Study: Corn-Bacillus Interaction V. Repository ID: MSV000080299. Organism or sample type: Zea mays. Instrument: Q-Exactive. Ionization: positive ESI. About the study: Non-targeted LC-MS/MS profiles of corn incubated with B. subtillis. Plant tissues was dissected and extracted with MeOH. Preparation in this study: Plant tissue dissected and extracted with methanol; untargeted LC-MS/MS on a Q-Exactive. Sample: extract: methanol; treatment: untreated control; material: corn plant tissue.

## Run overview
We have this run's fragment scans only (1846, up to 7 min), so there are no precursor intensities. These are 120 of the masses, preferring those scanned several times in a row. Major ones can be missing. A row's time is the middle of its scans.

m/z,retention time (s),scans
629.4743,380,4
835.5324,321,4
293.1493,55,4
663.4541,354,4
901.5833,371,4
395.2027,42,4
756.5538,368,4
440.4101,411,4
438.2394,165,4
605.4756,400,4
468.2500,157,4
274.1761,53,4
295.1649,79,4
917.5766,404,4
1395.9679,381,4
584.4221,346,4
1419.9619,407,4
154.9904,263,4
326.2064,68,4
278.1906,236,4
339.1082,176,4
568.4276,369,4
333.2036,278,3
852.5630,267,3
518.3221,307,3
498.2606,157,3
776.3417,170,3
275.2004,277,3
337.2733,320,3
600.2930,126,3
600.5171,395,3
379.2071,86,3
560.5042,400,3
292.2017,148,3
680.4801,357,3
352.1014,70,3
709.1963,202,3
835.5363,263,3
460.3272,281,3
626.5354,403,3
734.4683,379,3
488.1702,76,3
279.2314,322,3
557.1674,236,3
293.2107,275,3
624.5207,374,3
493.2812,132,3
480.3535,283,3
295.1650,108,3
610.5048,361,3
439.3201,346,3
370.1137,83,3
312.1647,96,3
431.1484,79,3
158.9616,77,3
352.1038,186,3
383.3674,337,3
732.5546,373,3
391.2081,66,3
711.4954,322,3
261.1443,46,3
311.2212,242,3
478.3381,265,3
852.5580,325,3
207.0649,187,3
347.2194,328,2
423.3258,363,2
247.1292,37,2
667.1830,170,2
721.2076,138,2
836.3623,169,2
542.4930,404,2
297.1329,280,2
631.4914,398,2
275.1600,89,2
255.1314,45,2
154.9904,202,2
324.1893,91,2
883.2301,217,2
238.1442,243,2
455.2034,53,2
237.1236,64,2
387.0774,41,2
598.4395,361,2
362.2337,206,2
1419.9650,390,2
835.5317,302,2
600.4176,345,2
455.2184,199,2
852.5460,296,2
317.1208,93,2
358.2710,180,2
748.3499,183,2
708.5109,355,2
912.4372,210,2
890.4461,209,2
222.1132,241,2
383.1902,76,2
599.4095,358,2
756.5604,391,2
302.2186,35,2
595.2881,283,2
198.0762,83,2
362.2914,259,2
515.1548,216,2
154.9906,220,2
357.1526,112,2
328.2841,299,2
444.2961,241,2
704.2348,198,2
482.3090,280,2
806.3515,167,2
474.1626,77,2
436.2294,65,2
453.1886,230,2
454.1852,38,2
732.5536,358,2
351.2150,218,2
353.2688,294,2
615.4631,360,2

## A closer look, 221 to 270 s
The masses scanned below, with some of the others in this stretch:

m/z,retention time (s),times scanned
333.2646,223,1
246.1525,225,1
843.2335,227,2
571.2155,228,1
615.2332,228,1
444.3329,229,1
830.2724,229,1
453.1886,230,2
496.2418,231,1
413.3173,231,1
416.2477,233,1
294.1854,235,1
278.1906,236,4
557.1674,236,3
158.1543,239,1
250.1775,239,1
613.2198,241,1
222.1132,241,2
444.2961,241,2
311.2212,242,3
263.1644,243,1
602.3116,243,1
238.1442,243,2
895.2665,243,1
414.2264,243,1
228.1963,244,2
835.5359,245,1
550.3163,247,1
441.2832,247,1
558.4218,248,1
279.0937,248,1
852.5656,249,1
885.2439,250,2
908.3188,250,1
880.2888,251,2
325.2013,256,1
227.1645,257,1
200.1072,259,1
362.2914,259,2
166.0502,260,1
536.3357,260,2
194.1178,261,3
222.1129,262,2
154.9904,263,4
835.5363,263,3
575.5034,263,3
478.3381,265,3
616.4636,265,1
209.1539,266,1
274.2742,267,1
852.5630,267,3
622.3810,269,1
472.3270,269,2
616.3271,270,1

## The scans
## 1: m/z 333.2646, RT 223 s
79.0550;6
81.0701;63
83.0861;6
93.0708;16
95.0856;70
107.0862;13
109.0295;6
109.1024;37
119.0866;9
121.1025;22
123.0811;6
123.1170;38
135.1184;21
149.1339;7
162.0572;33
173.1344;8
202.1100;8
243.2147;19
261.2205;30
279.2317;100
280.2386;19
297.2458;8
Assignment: Ion C18H37O5+, likely [M+H]+ of C18H36O5; structure open. Likely class: Fatty Acyls.
Peaks: 79.0550 = C6H7+; 81.0701 = C6H9+; 83.0861 = C6H11+; 93.0708 = C7H9+; 95.0856 = C7H11+; 107.0862 = C8H11+; 109.0295 = C6H5O2+; 119.0866 = C9H11+; 123.0811 = C8H11O+; 123.1170 = C9H15+; 261.2205 = C18H29O+; 279.2317 = C18H31O2+ (3 H2O lost)

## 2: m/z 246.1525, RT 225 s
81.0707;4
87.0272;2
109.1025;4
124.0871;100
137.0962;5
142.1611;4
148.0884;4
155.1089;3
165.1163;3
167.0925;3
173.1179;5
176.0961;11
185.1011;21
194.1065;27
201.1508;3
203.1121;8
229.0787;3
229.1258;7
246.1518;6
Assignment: Ion formula C12H24NO2S+; adduct and structure open. This scan alone may not settle the call.

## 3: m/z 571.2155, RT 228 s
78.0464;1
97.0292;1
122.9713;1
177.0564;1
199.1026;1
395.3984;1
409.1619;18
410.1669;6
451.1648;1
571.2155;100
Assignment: Ion C28H36NaO11+, likely [M+Na]+ of C28H36O11; structure open.
Peaks: 409.1619 = C22H26NaO6+ (C6H10O5 lost); 571.2155 = C28H36NaO11+ precursor

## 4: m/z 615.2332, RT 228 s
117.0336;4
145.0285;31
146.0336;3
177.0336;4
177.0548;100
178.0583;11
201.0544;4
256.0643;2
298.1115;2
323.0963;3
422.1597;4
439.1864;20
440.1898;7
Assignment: Tentative composition C34H35N2O9+.
Peaks: 117.0336 = C8H5O+; 145.0285 = C9H5O2+; 177.0548 = C10H9O3+; 201.0544 = C12H9O3+; 422.1597 = C24H24NO6+ (C10H11NO3 lost); 439.1864 = C24H27N2O6+ (C10H8O3 lost)

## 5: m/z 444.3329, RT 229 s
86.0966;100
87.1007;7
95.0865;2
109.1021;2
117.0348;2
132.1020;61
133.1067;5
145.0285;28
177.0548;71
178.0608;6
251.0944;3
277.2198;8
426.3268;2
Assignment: Tentative composition C24H46NO6+. Likely class: Carboxylic acids and derivatives.
Peaks: 86.0966 = C5H12N+; 132.1020 = C6H14NO2+; 145.0285 = C9H5O2+; 177.0548 = C10H9O3+

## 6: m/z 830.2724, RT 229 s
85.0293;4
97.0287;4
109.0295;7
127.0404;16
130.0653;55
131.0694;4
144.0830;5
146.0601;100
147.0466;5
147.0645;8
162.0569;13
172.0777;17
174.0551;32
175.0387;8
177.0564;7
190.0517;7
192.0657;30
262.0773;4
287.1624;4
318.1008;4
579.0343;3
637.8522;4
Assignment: Fragments with one fitting formula: 130.0653 C9H8N+, 109.0295 C6H5O2+.

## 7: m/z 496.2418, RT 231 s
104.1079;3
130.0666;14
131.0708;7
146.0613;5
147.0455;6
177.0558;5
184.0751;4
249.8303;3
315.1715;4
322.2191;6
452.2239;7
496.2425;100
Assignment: Fragments with one fitting formula: 131.0708 C6H11O3+, 104.1079 C5H14NO+.

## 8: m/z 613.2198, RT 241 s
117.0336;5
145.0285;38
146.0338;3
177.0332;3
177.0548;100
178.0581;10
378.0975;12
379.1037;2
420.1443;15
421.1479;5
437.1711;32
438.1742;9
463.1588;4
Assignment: Tentative composition C34H33N2O9+.
Peaks: 117.0336 = C8H5O+; 145.0285 = C9H5O2+; 177.0548 = C10H9O3+; 378.0975 = C21H16NO6+; 420.1443 = C24H22NO6+ (C10H11NO3 lost); 437.1711 = C24H25N2O6+ (C10H8O3 lost)

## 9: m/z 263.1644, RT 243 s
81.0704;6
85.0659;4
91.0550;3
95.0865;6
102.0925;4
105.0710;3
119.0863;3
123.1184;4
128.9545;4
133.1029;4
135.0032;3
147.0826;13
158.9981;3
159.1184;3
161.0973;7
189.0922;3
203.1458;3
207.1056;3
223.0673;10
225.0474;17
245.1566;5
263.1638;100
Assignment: Ion formula C16H23O3+; adduct and structure open.

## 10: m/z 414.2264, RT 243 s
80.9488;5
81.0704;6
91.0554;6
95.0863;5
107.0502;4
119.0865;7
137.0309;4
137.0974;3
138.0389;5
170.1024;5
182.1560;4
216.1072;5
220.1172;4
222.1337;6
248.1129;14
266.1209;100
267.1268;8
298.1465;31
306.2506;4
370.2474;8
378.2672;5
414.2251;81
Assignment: Tentative composition C22H33NNaO5+. This scan alone may not settle the call. Some main peaks are unassigned, so the spectrum may be mixed.

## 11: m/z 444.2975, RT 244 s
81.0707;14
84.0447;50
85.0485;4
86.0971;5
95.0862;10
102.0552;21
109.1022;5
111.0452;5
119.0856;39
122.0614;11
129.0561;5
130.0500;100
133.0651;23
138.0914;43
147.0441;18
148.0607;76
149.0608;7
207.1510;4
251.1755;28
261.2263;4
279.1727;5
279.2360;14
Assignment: [M+H]+ of C23H41NO7; a weak lead is 2-(17-carboxyheptadecanoylamino)pentanedioic acid, O=C(O)CCCCCCCCCCCCCCCCC(=O)NC(CCC(=O)O)C(=O)O or something close to it. Likely class: Carboxylic acids and derivatives.
Peaks: 81.0707 = C6H9+; 84.0447 = C4H6NO+; 86.0971 = C5H12N+; 95.0862 = C7H11+; 102.0552 = C4H8NO2+; 109.1022 = C8H13+; 111.0452 = C6H7O2+; 119.0856 = C9H11+; 130.0500 = C5H8NO3+; 133.0651 = C9H9O+; 138.0914 = C8H12NO+; 147.0441 = C9H7O2+; 148.0607 = C5H10NO4+; 149.0608 = C9H9O2+
Chance of each structure for C23H41NO7 [M+H]+: 2-(17-carboxyheptadecanoylamino)pentanedioic acid, O=C(O)CCCCCCCCCCCCCCCCC(=O)NC(CCC(=O)O)C(=O)O: 14%; O=C(O)CCC(NC(=O)CCCCCCCC1OC1CCCCCCCCO)C(=O)O (in silico): 5%; not listed: 81%

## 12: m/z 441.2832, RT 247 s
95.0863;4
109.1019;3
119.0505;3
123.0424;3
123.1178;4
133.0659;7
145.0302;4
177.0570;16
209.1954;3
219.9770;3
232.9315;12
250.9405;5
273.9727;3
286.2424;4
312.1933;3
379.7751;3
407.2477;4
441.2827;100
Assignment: Fragments with one fitting formula: 123.1178 C9H15+, 109.1019 C8H13+, 95.0863 C7H11+.

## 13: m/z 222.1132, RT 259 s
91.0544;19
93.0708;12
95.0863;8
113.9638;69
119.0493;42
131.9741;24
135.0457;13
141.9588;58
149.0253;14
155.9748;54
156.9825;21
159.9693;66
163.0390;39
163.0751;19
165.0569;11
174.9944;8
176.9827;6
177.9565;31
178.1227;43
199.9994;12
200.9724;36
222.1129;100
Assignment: Tentative composition C12H16NO3+. This scan alone may not settle the call. Some main peaks are unassigned, so the spectrum may be mixed.

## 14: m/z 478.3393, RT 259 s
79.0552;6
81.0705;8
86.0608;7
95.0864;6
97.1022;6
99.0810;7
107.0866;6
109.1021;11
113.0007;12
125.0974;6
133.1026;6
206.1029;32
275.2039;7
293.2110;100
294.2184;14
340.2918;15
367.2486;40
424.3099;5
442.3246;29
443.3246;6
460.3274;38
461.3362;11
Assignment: Tentative composition C24H48NO8+. This scan alone may not settle the call.

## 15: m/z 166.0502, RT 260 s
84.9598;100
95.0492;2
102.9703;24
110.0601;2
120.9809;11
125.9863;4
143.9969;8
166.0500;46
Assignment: Probably not a sample metabolite as such: calcium adduct ion, CaC2H12N3O3+.

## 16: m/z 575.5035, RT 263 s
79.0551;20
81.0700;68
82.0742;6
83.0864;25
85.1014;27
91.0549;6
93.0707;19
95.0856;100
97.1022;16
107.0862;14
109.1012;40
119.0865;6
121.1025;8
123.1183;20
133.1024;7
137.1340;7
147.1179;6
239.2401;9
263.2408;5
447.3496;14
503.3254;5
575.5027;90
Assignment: Formula candidates: C37H67O4+, score 0.79. If right, neutral C37H66O4, [M+H]+. If C37H67O4+: peaks explained: 447.3496 C28H47O4+, 147.1179 C11H15+, 133.1024 C10H13+, 119.0865 C9H11+, 109.1012 C8H13+, 107.0862 C8H11+, 97.1022 C7H13+, 95.0856 C7H11+, 93.0707 C7H9+, 91.0549 C7H7+, 85.1014 C6H13+, 83.0864 C6H11+, 81.0700 C6H9+, 79.0551 C6H7+.

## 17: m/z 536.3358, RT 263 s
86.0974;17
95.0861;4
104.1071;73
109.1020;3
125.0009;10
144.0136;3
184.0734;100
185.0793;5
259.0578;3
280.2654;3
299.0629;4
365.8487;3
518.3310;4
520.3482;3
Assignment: A weak lead: LPC 18:2;O, C26H50NO8P, [M+H]+.
Peaks: 86.0974 = C5H12N+; 104.1071 = C5H14NO+; 125.0009 = C2H6O4P+; 184.0734 = C5H15NO4P+

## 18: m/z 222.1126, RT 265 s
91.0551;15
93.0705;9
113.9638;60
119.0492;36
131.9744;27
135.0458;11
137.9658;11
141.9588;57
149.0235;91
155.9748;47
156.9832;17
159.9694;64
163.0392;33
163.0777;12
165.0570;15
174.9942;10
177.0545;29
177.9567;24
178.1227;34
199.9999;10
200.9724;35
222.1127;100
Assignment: Ion formula C12H16NO3+; adduct and structure open. This scan alone may not settle the call. Some main peaks are unassigned, so the spectrum may be mixed.

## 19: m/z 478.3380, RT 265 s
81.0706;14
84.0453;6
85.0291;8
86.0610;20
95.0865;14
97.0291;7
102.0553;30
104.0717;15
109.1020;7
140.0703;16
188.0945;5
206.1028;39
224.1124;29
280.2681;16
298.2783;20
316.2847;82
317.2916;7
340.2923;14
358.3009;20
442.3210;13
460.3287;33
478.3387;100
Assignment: Ion C24H48NO8+, likely [M+H]+ of C24H47NO8; structure open. This scan alone may not settle the call.
Peaks: 81.0706 = C6H9+; 84.0453 = C4H6NO+; 85.0291 = C4H5O2+; 86.0610 = C4H8NO+; 95.0865 = C7H11+; 97.0291 = C5H5O2+; 102.0553 = C4H8NO2+; 104.0717 = C4H10NO2+; 109.1020 = C8H13+; 140.0703 = C7H10NO2+; 206.1028 = C8H16NO5+; 224.1124 = C8H18NO6+; 316.2847 = C18H38NO3+ (C6H10O5 lost); 460.3287 = C24H46NO7+ (H2O lost); 478.3387 = C24H48NO8+ precursor

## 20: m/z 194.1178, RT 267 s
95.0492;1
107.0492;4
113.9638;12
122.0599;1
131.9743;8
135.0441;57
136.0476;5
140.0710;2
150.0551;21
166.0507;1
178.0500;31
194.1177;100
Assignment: Ion C11H16NO2+, likely [M+H]+ of C11H15NO2; structure open.
Peaks: 107.0492 = C7H7O+ (C4H9NO lost); 135.0441 = C8H7O2+ (C3H9N lost); 150.0551 = C8H8NO2+ (C3H8 lost); 194.1177 = C11H16NO2+ precursor

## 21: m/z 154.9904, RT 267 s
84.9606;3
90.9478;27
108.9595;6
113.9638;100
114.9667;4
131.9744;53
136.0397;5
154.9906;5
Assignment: Likely inorganic or metal-containing ion.

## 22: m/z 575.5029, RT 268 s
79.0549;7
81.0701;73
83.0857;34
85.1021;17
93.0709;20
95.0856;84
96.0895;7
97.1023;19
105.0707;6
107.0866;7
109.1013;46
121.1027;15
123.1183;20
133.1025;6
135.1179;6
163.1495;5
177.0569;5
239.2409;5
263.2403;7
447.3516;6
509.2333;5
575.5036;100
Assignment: Tentative composition C37H67O4+. This spectrum alone may not be enough to confirm it.
Peaks: 79.0549 = C6H7+; 81.0701 = C6H9+; 83.0857 = C6H11+; 85.1021 = C6H13+; 93.0709 = C7H9+; 95.0856 = C7H11+; 97.1023 = C7H13+; 105.0707 = C8H9+; 107.0866 = C8H11+; 109.1013 = C8H13+; 135.1179 = C10H15+; 575.5036 = C37H67O4+ precursor

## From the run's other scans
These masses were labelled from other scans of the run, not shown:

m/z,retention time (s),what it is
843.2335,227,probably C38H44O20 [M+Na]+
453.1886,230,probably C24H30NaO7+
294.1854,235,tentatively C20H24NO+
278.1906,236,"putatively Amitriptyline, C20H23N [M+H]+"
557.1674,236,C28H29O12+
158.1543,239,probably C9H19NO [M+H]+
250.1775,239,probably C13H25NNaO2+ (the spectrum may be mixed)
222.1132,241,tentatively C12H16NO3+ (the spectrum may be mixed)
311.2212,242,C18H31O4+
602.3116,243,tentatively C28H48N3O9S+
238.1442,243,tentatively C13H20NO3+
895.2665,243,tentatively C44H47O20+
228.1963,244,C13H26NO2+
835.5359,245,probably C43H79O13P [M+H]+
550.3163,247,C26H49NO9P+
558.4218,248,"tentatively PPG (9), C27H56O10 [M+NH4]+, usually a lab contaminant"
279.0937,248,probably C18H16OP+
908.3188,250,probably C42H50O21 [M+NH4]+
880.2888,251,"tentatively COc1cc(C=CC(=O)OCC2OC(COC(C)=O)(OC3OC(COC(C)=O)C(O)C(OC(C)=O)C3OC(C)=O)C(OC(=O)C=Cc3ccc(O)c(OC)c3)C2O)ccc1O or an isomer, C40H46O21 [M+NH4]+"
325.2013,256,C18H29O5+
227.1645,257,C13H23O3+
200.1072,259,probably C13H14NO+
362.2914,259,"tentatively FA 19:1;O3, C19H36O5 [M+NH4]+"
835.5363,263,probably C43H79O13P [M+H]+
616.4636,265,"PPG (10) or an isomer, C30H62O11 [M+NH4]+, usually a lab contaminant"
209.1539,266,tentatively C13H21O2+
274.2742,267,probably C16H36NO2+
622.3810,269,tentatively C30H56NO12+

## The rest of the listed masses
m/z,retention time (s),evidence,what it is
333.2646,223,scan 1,probably C18H36O5 [M+H]+
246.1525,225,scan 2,probably C12H24NO2S+
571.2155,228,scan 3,probably C28H36O11 [M+Na]+
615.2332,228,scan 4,tentatively C34H35N2O9+
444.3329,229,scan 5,tentatively C24H46NO6+
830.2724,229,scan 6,unlabelled
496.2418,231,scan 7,unlabelled
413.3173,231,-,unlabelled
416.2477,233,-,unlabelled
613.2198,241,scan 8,tentatively C34H33N2O9+
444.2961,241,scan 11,"tentatively 2-(17-carboxyheptadecanoylamino)pentanedioic acid or an isomer, C23H41NO7 [M+H]+"
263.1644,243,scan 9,probably C16H23O3+
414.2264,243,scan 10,tentatively C22H33NNaO5+ (the spectrum may be mixed)
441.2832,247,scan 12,unlabelled
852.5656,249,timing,probably [M+NH4]+ of the molecule that gives 835.5359 (C43H79O13P)
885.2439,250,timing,probably [M+Na]+ of the molecule that gives 880.2888 (C40H46O21)
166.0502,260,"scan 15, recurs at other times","probably a calcium adduct ion (perhaps background, or a peak's tail)"
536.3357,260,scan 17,"tentatively LPC 18:2;O, C26H50NO8P [M+H]+"
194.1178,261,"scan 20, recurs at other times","probably C11H15NO2 [M+H]+ (perhaps background, or a peak's tail)"
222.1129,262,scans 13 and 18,tentatively C12H16NO3+ (the spectrum may be mixed)
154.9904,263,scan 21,probably an inorganic or metal-containing ion
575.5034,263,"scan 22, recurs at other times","tentatively C37H67O4+ (perhaps background, or a peak's tail)"
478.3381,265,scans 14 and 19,probably C24H47NO8 [M+H]+
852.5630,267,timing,probably [M+NH4]+ of the molecule that gives 835.5363 (C43H79O13P)
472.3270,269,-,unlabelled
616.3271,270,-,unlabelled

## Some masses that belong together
- At 245 s, 2 masses probably come from one molecule, C43H79O13P: 835.5359 [M+H]+ and 852.5656 [M+NH4]+.
- At 251 s, 2 masses probably come from one molecule, tentatively COc1cc(C=CC(=O)OCC2OC(COC(C)=O)(OC3OC(COC(C)=O)C(O)C(OC(C)=O)C3OC(C)=O)C(OC(=O)C=Cc3ccc(O)c(OC)c3)C2O)ccc1O or an isomer (C40H46O21): 880.2888 [M+NH4]+ and 885.2439 [M+Na]+.
- At 263 s, 2 masses probably come from one molecule, C43H79O13P: 835.5363 [M+H]+ and 852.5630 [M+NH4]+.